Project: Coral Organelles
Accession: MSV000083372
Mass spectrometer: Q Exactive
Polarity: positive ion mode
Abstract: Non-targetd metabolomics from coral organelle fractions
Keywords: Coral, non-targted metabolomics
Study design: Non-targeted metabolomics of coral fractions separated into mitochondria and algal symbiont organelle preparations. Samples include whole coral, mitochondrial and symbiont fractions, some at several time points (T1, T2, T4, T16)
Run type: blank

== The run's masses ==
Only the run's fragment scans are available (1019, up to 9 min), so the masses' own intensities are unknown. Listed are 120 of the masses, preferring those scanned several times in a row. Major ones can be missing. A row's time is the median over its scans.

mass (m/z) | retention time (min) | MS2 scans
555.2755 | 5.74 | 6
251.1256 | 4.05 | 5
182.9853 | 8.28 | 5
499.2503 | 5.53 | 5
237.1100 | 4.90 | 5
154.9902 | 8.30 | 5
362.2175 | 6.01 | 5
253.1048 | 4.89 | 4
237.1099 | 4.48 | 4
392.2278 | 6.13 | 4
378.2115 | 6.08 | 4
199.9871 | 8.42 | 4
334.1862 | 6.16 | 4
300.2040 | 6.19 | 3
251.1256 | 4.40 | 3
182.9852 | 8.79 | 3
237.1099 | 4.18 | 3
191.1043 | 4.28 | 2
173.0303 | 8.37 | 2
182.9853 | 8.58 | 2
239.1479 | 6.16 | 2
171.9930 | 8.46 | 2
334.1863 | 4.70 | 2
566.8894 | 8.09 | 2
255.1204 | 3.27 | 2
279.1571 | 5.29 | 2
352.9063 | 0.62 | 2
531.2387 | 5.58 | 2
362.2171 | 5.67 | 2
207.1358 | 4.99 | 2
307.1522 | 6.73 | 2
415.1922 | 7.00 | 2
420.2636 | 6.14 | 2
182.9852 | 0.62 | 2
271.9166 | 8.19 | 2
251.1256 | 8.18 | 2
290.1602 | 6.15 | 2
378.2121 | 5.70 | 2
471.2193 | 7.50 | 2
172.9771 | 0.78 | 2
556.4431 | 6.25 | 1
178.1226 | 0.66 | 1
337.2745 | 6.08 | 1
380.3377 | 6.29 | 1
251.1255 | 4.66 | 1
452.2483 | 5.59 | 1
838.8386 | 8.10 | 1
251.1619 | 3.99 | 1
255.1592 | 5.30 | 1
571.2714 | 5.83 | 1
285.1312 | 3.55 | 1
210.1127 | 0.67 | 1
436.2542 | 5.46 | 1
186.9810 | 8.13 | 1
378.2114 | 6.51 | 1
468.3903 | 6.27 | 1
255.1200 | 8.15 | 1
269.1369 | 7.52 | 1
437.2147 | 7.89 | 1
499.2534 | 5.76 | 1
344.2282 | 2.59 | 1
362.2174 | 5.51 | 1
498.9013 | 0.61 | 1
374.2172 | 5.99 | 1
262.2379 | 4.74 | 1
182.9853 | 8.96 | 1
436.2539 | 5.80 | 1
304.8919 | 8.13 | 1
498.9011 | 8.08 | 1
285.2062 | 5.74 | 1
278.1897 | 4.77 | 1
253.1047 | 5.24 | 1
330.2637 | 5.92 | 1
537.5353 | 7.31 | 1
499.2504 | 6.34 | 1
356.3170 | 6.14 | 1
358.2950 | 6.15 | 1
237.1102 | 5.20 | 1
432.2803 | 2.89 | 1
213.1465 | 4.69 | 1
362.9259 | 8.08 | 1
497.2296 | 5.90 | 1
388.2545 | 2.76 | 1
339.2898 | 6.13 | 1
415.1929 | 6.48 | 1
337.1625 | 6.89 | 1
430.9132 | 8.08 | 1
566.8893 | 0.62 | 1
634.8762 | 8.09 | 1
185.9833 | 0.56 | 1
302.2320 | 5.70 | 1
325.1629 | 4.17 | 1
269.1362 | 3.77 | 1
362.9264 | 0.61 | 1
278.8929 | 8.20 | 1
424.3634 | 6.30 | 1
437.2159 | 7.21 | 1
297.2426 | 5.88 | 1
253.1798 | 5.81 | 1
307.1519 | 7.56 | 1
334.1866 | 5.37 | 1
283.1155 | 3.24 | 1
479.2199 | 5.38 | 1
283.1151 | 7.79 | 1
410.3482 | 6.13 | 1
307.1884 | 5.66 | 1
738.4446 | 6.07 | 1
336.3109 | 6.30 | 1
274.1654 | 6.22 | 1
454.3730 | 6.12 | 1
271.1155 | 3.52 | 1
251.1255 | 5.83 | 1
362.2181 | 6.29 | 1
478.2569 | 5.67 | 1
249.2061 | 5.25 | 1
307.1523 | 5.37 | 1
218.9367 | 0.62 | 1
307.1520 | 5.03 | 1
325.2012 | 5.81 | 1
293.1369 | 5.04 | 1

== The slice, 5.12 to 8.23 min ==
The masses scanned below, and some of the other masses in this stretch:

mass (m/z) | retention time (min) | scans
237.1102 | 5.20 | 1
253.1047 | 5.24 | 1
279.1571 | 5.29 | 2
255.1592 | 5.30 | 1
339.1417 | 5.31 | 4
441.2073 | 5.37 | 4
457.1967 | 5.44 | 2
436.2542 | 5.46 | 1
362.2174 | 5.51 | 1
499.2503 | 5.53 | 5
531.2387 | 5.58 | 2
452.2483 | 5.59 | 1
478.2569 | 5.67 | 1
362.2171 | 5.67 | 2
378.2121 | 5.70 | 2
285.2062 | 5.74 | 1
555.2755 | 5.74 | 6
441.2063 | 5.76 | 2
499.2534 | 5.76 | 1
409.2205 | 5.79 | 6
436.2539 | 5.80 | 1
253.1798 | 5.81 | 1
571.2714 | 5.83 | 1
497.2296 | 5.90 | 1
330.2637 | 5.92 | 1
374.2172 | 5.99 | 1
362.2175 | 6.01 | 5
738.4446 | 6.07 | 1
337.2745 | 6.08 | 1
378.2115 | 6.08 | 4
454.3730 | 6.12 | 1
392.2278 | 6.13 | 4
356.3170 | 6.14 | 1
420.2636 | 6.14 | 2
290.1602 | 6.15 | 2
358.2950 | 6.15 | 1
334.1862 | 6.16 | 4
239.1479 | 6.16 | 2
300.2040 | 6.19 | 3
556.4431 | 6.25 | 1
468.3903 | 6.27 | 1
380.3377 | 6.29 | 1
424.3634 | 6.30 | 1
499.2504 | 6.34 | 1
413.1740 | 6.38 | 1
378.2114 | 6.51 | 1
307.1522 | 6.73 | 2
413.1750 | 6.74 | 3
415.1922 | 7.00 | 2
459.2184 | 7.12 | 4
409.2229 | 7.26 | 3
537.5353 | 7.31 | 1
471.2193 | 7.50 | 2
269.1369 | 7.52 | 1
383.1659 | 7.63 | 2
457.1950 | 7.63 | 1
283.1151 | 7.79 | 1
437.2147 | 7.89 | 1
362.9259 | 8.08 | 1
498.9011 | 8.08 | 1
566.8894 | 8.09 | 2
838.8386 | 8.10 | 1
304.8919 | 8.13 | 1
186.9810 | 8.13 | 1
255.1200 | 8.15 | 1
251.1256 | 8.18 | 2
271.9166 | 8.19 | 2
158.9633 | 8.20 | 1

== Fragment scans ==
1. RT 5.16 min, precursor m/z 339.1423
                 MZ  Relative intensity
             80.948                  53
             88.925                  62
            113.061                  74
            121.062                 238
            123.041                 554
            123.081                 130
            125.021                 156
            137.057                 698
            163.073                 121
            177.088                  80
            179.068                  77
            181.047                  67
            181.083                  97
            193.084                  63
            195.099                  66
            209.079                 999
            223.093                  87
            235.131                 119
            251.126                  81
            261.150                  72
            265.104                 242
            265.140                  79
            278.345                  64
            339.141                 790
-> Likely formula C15H24O7 ([M+Na]+, ion C15H24NaO7+).
Peak formulas, by exact mass:
339.141 = precursor
265.140 = C13H22NaO4+
265.104 = C12H18NaO5+
251.126 = C12H20NaO4+
235.131 = C12H20NaO3+
223.093 = C10H16NaO4+
209.079 = C9H14NaO4+
181.047 = C7H10NaO4+
177.088 = C9H14NaO2+
163.073 = C8H12NaO2+
125.021 = C4H6NaO3+
113.061 = C6H9O2+

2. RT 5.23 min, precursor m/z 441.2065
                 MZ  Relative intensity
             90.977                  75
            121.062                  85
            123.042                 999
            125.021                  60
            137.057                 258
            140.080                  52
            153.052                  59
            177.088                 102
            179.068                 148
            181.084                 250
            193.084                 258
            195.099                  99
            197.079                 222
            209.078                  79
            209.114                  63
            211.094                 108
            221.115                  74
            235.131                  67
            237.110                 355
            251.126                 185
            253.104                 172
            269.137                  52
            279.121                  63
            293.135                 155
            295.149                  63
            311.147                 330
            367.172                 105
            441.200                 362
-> Likely magnesium adduct ion: MgC17H34N2O8Na+.

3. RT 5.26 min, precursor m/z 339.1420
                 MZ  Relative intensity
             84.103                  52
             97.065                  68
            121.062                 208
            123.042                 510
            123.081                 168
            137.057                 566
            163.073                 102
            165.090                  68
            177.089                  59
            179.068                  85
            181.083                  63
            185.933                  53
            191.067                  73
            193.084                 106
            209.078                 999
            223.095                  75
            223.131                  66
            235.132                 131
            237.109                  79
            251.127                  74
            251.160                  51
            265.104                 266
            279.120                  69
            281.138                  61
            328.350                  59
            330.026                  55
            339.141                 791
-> Likely formula C15H24O7 ([M+Na]+, ion C15H24NaO7+).
Peak formulas, by exact mass:
339.141 = precursor
281.138 = C15H21O5+
279.120 = C13H20NaO5+
235.132 = C14H19O3+
223.131 = C11H20NaO3+
223.095 = C10H16NaO4+
209.078 = C9H14NaO4+
191.067 = C9H12NaO3+
177.089 = C9H14NaO2+
165.090 = C8H14NaO2+
163.073 = C8H12NaO2+
97.065 = C6H9O+

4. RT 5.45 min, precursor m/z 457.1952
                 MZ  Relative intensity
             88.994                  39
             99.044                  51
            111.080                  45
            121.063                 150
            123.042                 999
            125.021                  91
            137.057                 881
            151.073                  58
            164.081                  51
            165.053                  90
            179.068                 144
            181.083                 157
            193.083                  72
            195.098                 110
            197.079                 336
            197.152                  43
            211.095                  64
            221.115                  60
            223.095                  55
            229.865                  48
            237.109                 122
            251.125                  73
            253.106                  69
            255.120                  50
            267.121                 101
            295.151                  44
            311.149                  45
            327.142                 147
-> Low-mass fragments fit 99.044 C5H7O2+. Tentative formulas, best first: C22H30N2NaO7+ 0.21.

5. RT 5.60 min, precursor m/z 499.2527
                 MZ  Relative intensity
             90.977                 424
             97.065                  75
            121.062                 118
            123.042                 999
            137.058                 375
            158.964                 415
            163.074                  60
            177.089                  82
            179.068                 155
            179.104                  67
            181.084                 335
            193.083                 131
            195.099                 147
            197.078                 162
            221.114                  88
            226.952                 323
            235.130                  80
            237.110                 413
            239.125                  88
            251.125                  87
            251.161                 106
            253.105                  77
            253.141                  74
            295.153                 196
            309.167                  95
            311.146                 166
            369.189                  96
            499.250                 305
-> Best ion formula, uncertain: C23H40NaO10+.
Peak formulas, by exact mass:
499.250 = precursor
369.189 = C17H30NaO7+
311.146 = C14H24NaO6+
309.167 = C15H26NaO5+
295.153 = C14H24NaO5+
253.141 = C12H22NaO4+
253.105 = C11H18NaO5+
251.161 = C13H24NaO3+
251.125 = C12H20NaO4+
239.125 = C11H20NaO4+
235.130 = C12H20NaO3+
221.114 = C11H18NaO3+
197.078 = C8H14NaO4+
179.104 = C9H16NaO2+
177.089 = C9H14NaO2+
163.074 = C8H12NaO2+
97.065 = C6H9O+

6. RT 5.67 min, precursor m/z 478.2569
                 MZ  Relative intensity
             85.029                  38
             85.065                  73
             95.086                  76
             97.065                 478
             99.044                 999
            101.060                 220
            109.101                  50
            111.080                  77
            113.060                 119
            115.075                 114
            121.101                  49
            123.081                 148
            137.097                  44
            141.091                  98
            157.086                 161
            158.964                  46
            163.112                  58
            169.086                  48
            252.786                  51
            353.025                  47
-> Low-mass fragments fit 163.112 C11H15O+, 157.086 C8H13O3+, 115.075 C6H11O2+, 113.060 C6H9O2+, 111.080 C7H11O+, 101.060 C5H9O2+, 99.044 C5H7O2+, 97.065 C6H9O+, 95.086 C7H11+, 85.065 C5H9O+. Tentative formulas, best first: C22H41NO8P+ 0.40.

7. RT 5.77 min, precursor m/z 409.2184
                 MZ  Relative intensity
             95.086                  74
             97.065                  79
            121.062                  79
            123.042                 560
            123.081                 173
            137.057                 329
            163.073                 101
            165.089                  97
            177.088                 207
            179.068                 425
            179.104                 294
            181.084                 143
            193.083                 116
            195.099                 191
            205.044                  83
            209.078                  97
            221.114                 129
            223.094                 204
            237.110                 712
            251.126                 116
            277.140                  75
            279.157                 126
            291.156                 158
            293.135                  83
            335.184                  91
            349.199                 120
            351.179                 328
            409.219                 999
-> Likely formula C20H34O7 ([M+Na]+, ion C20H34NaO7+).
Peak formulas, by exact mass:
409.219 = precursor
351.179 = C17H28NaO6+
349.199 = C18H30NaO5+
335.184 = C17H28NaO5+
293.135 = C14H22NaO5+
291.156 = C15H24NaO4+
279.157 = C14H24NaO4+
251.126 = C12H20NaO4+
223.094 = C10H16NaO4+
209.078 = C9H14NaO4+
179.104 = C9H16NaO2+
177.088 = C9H14NaO2+
165.089 = C8H14NaO2+
163.073 = C8H12NaO2+
97.065 = C6H9O+
95.086 = C7H11+

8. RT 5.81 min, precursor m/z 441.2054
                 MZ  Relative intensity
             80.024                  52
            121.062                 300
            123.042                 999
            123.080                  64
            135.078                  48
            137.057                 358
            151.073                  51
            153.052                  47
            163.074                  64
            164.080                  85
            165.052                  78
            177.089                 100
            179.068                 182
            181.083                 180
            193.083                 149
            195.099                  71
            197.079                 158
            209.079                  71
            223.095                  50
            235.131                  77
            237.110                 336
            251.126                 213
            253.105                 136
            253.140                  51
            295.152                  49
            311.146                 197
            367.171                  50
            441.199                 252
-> Likely magnesium adduct ion: MgC17H34N2O8Na+.

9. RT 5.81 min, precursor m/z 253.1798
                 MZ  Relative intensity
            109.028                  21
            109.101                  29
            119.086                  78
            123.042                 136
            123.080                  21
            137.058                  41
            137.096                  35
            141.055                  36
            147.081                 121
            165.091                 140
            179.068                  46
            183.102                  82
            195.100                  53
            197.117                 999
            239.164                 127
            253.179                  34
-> Likely formula C15H24O3 ([M+H]+, ion C15H25O3+).
Peak formulas, by exact mass:
253.179 = precursor
239.164 = C14H23O3+
197.117 = C11H17O3+
183.102 = C10H15O3+
165.091 = C10H13O2+
119.086 = C9H11+

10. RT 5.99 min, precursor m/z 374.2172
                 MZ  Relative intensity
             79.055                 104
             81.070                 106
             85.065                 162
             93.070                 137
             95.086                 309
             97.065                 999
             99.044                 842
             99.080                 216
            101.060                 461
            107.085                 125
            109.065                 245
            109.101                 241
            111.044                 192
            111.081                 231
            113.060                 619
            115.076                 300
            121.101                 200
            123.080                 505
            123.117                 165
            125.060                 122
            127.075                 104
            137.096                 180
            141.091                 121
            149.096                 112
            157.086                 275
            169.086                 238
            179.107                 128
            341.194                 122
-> Likely formula C18H28O7 ([M+NH4]+, ion C18H32NO7+).
Peak formulas, by exact mass:
179.107 = C11H15O2+
169.086 = C9H13O3+
157.086 = C8H13O3+
149.096 = C10H13O+
141.091 = C8H13O2+
137.096 = C9H13O+
127.075 = C7H11O2+
125.060 = C7H9O2+
123.117 = C9H15+
121.101 = C9H13+
115.076 = C6H11O2+
113.060 = C6H9O2+
111.081 = C7H11O+
111.044 = C6H7O2+
109.101 = C8H13+
109.065 = C7H9O+
107.085 = C8H11+
101.060 = C5H9O2+
99.080 = C6H11O+
99.044 = C5H7O2+
97.065 = C6H9O+
95.086 = C7H11+
93.070 = C7H9+
85.065 = C5H9O+
81.070 = C6H9+
79.055 = C6H7+

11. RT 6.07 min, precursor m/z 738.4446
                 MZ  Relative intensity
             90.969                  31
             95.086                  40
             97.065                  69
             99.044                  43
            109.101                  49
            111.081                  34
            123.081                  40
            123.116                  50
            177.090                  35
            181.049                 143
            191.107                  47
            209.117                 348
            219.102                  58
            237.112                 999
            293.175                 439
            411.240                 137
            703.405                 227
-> Low-mass fragments fit 97.065 C6H9O+. Tentative formulas, best first: C39H64NO12+ 0.21.

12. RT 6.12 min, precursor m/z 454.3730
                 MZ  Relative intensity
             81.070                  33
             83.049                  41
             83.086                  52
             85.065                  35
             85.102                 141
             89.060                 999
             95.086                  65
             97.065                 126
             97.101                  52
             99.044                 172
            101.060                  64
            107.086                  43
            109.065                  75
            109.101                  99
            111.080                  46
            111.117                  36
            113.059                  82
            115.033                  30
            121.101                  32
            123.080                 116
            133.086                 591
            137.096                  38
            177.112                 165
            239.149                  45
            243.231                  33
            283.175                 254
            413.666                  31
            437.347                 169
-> [M+NH4]+ of C23H48O7; a weak lead is CCCCCCCCCCCOCCOCCOCCOCCOCCOCCO or something close to it. Likely class: Organooxygen compounds.
Peak formulas, by exact mass:
437.347 = C23H49O7+
283.175 = C12H27O7+
239.149 = C10H23O6+
177.112 = C8H17O4+
133.086 = C6H13O3+
113.059 = C6H9O2+
111.080 = C7H11O+
109.101 = C8H13+
109.065 = C7H9O+
107.086 = C8H11+
101.060 = C5H9O2+
99.044 = C5H7O2+
97.101 = C7H13+
97.065 = C6H9O+
95.086 = C7H11+
89.060 = C4H9O2+
85.102 = C6H13+
83.086 = C6H11+
83.049 = C5H7O+

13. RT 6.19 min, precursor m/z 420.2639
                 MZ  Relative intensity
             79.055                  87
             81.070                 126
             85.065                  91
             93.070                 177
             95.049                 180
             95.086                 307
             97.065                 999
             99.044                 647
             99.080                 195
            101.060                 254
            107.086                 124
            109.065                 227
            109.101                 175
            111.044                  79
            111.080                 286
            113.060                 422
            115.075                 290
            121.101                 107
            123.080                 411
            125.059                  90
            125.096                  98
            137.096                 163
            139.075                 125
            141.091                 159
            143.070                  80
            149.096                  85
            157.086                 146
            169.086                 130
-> Low-mass fragments fit 157.086 C8H13O3+, 149.096 C10H13O+, 143.070 C7H11O3+, 141.091 C8H13O2+, 137.096 C9H13O+, 125.096 C8H13O+, 125.059 C7H9O2+, 121.101 C9H13+, 115.075 C6H11O2+, 113.060 C6H9O2+, 111.080 C7H11O+, 111.044 C6H7O2+, 109.101 C8H13+, 109.065 C7H9O+, 107.086 C8H11+, 101.060 C5H9O2+, 99.080 C6H11O+, 99.044 C5H7O2+, 97.065 C6H9O+, 95.086 C7H11+, 95.049 C6H7O+, 93.070 C7H9+, 85.065 C5H9O+, 81.070 C6H9+, 79.055 C6H7+.

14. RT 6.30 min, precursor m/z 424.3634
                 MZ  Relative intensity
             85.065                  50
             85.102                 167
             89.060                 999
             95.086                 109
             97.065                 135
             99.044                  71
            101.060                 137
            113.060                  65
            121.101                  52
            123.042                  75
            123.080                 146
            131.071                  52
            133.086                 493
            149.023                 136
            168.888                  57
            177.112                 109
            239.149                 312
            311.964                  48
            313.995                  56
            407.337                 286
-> [M+NH4]+ of C22H46O6; probably Laureth-5, CCCCCCCCCCCCOCCOCCOCCOCCOCCO or a near isomer. Likely class: Organooxygen compounds.
Peak formulas, by exact mass:
407.337 = C22H47O6+
239.149 = C10H23O6+
131.071 = C6H11O3+
121.101 = C9H13+
113.060 = C6H9O2+
101.060 = C5H9O2+
99.044 = C5H7O2+
97.065 = C6H9O+
95.086 = C7H11+
85.102 = C6H13+
85.065 = C5H9O+

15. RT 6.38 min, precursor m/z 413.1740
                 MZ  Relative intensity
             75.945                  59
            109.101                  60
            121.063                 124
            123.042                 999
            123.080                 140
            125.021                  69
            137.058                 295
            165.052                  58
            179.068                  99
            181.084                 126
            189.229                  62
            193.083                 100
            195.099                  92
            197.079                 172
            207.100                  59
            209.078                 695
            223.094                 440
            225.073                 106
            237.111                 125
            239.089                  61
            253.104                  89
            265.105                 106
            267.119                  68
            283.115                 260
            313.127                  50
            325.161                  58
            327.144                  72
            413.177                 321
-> Low-mass fragments fit 109.101 C8H13+.

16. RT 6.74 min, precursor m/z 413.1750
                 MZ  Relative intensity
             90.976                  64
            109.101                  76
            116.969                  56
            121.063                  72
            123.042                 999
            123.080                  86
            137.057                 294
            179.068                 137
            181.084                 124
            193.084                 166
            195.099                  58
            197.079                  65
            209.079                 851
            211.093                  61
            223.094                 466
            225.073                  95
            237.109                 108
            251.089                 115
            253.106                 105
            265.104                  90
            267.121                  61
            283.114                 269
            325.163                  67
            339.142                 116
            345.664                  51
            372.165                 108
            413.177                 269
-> Low-mass fragments fit 109.101 C8H13+.

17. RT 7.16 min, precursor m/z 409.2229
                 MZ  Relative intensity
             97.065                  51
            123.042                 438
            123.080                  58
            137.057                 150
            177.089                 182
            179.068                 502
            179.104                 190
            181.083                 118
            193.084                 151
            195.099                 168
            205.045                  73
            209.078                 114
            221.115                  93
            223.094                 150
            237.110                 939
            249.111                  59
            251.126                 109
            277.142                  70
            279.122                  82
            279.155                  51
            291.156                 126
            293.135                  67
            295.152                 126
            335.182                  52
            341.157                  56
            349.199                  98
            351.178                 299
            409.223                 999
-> Low-mass fragments fit 97.065 C6H9O+.

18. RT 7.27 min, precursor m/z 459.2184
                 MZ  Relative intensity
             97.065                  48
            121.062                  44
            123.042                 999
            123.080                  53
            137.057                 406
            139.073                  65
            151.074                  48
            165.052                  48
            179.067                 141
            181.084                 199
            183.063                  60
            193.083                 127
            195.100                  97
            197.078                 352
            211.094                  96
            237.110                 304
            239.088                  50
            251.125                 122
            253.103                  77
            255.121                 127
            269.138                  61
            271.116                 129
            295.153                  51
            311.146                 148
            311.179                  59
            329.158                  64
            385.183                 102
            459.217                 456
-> Likely magnesium adduct ion: MgC16H38N3O8Cl+.

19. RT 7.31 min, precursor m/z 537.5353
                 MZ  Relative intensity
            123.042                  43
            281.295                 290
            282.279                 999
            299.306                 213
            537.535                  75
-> [M+H]+ of C34H68N2O2; a weak lead is N-[2-(hexadecanoylamino)ethyl]hexadecanamide, CCCCCCCCCCCCCCCC(=O)NCCNC(=O)CCCCCCCCCCCCCCC or something close to it. Likely class: Fatty Acyls.
Peak formulas, by exact mass:
537.535 = precursor
299.306 = C18H39N2O+
282.279 = C18H36NO+
281.295 = C18H37N2+
Possible structures for C34H68N2O2 [M+H]+ (probability):
N-[2-(hexadecanoylamino)ethyl]hexadecanamide, CCCCCCCCCCCCCCCC(=O)NCCNC(=O)CCCCCCCCCCCCCCC (0.42)
2-hexyl-N-[2-(2-hexyldecanoylamino)ethyl]decanamide, CCCCCCCCC(CCCCCC)C(=O)NCCNC(=O)C(CCCCCC)CCCCCCCC (0.04)
other (0.54)

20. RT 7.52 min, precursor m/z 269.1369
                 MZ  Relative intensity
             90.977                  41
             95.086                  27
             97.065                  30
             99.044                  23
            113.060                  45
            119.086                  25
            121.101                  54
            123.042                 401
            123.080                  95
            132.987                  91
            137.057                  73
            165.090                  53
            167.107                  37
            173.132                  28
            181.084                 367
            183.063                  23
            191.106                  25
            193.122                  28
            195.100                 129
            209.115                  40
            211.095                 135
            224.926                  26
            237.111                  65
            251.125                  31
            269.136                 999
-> Neutral losses: C2H4O2 to 209.115. Low-mass fragments fit 121.101 C9H13+, 113.060 C6H9O2+, 99.044 C5H7O2+, 97.065 C6H9O+, 95.086 C7H11+. Tentative formulas, best first: C12H22NaO5+ 0.19.

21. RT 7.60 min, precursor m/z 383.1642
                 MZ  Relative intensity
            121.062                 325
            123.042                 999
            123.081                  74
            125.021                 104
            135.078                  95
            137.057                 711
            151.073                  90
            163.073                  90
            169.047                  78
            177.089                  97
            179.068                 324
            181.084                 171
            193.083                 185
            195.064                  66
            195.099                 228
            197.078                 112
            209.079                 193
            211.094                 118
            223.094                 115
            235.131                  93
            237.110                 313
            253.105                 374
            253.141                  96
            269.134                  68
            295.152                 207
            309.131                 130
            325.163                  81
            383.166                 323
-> No confident match or formula.

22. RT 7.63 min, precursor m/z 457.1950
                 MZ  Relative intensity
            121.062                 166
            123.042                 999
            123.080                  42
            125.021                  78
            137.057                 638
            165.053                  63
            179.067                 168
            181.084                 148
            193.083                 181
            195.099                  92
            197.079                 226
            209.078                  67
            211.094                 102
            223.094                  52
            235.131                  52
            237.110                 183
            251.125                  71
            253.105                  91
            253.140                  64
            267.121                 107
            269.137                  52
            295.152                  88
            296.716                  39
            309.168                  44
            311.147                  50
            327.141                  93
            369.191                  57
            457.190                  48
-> Tentative formulas, best first: C22H30N2NaO7+ 0.20.

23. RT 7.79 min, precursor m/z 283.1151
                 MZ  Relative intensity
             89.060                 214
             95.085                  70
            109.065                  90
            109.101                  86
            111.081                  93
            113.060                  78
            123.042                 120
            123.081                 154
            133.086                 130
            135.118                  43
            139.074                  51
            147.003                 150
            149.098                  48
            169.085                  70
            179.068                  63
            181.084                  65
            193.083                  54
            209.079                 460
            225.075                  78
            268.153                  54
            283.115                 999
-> Likely formula C12H20O6 ([M+Na]+, ion C12H20NaO6+).
Peak formulas, by exact mass:
283.115 = precursor
209.079 = C9H14NaO4+
169.085 = C9H13O3+
139.074 = C6H12NaO2+
135.118 = C10H15+
133.086 = C6H13O3+
113.060 = C6H9O2+
111.081 = C7H11O+
109.101 = C8H13+
109.065 = C7H9O+
95.085 = C7H11+
89.060 = C4H9O2+
Possible structures for C12H20O6 [M+Na]+ (probability):
CC1(C)CC2(C)OOC(C3OOC(C)(C)O3)(C1)O2 (0.32)
other (0.68)

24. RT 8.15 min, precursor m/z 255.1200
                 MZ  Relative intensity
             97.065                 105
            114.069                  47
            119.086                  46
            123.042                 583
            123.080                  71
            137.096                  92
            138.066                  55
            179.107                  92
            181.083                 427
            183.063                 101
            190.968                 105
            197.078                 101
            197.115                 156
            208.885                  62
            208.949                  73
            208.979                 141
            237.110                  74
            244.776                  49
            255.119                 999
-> Low-mass fragments fit 138.066 C6H8N3O+, 119.086 C9H11+, 97.065 C6H9O+. Tentative formulas, best first: C9H15N6O3+ 0.35.

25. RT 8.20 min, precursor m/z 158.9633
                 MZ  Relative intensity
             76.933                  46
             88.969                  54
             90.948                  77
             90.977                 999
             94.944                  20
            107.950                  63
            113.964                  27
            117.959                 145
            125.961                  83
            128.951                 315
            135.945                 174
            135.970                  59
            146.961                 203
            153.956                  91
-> Reads as salt cluster ion.

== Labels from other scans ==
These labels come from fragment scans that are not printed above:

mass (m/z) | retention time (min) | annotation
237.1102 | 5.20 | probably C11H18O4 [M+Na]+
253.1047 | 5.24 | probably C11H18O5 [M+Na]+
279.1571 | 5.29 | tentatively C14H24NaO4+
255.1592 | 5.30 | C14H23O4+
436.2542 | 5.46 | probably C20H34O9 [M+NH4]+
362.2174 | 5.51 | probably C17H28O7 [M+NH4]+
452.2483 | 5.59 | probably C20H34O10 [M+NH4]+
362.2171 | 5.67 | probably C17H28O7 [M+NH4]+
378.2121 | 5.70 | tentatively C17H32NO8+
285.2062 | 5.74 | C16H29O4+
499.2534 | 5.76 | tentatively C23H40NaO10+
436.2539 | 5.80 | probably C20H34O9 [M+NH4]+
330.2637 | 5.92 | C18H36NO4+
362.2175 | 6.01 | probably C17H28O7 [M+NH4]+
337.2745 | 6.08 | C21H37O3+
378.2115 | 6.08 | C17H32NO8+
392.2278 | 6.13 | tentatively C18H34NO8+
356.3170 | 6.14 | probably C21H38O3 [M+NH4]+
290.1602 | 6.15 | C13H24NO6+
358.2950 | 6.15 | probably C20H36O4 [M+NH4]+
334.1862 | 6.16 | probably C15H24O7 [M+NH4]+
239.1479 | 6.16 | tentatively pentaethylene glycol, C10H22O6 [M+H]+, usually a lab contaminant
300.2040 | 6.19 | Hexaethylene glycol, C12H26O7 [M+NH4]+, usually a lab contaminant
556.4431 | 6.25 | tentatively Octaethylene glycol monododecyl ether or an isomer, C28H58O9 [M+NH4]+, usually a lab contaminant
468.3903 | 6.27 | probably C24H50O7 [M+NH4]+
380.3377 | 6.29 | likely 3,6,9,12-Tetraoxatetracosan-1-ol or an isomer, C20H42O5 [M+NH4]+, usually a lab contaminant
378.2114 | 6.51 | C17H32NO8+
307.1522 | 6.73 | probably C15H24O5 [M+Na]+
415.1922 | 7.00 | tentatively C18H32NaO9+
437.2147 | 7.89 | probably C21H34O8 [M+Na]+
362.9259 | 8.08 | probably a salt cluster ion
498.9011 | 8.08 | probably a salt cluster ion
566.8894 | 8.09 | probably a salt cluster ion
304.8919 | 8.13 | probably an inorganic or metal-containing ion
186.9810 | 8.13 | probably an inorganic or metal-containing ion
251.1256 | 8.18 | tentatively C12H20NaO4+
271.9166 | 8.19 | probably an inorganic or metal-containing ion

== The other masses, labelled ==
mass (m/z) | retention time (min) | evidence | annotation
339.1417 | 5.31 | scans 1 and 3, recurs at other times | probably C15H24O7 [M+Na]+ (perhaps background, or a peak's tail)
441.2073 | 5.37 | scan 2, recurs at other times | probably a magnesium adduct ion (perhaps background, or a peak's tail)
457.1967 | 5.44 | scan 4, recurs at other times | unassigned (perhaps background, or a peak's tail)
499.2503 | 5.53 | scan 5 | tentatively C23H40NaO10+
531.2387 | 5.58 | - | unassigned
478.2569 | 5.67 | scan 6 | unassigned
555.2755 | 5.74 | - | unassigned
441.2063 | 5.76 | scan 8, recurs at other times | probably a magnesium adduct ion (perhaps background, or a peak's tail)
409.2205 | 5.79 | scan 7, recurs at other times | probably C20H34O7 [M+Na]+ (perhaps background, or a peak's tail)
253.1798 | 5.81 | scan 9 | probably C15H24O3 [M+H]+
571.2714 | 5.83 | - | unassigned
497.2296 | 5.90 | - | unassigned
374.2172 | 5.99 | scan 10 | probably C18H28O7 [M+NH4]+
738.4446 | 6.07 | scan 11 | unassigned
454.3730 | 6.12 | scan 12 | tentatively CCCCCCCCCCCOCCOCCOCCOCCOCCOCCO or an isomer, C23H48O7 [M+NH4]+, usually a lab contaminant
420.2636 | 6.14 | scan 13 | unassigned
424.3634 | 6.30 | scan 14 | likely Laureth-5 or an isomer, C22H46O6 [M+NH4]+, usually a lab contaminant
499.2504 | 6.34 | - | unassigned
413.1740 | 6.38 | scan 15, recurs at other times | unassigned (perhaps background, or a peak's tail)
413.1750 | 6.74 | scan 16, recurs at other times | unassigned (perhaps background, or a peak's tail)
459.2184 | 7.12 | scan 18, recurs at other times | probably a magnesium adduct ion (perhaps background, or a peak's tail)
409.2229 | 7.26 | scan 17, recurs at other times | unassigned (perhaps background, or a peak's tail)
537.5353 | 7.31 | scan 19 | tentatively N-[2-(hexadecanoylamino)ethyl]hexadecanamide or an isomer, C34H68N2O2 [M+H]+, usually a lab contaminant
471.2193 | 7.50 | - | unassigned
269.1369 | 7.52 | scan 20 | unassigned
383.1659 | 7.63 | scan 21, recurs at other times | unassigned (perhaps background, or a peak's tail)
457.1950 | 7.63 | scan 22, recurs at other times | unassigned (perhaps background, or a peak's tail)
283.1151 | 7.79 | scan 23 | probably C12H20O6 [M+Na]+
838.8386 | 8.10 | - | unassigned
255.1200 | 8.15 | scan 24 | unassigned
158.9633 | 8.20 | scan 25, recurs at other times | probably a salt cluster ion (perhaps background, or a peak's tail)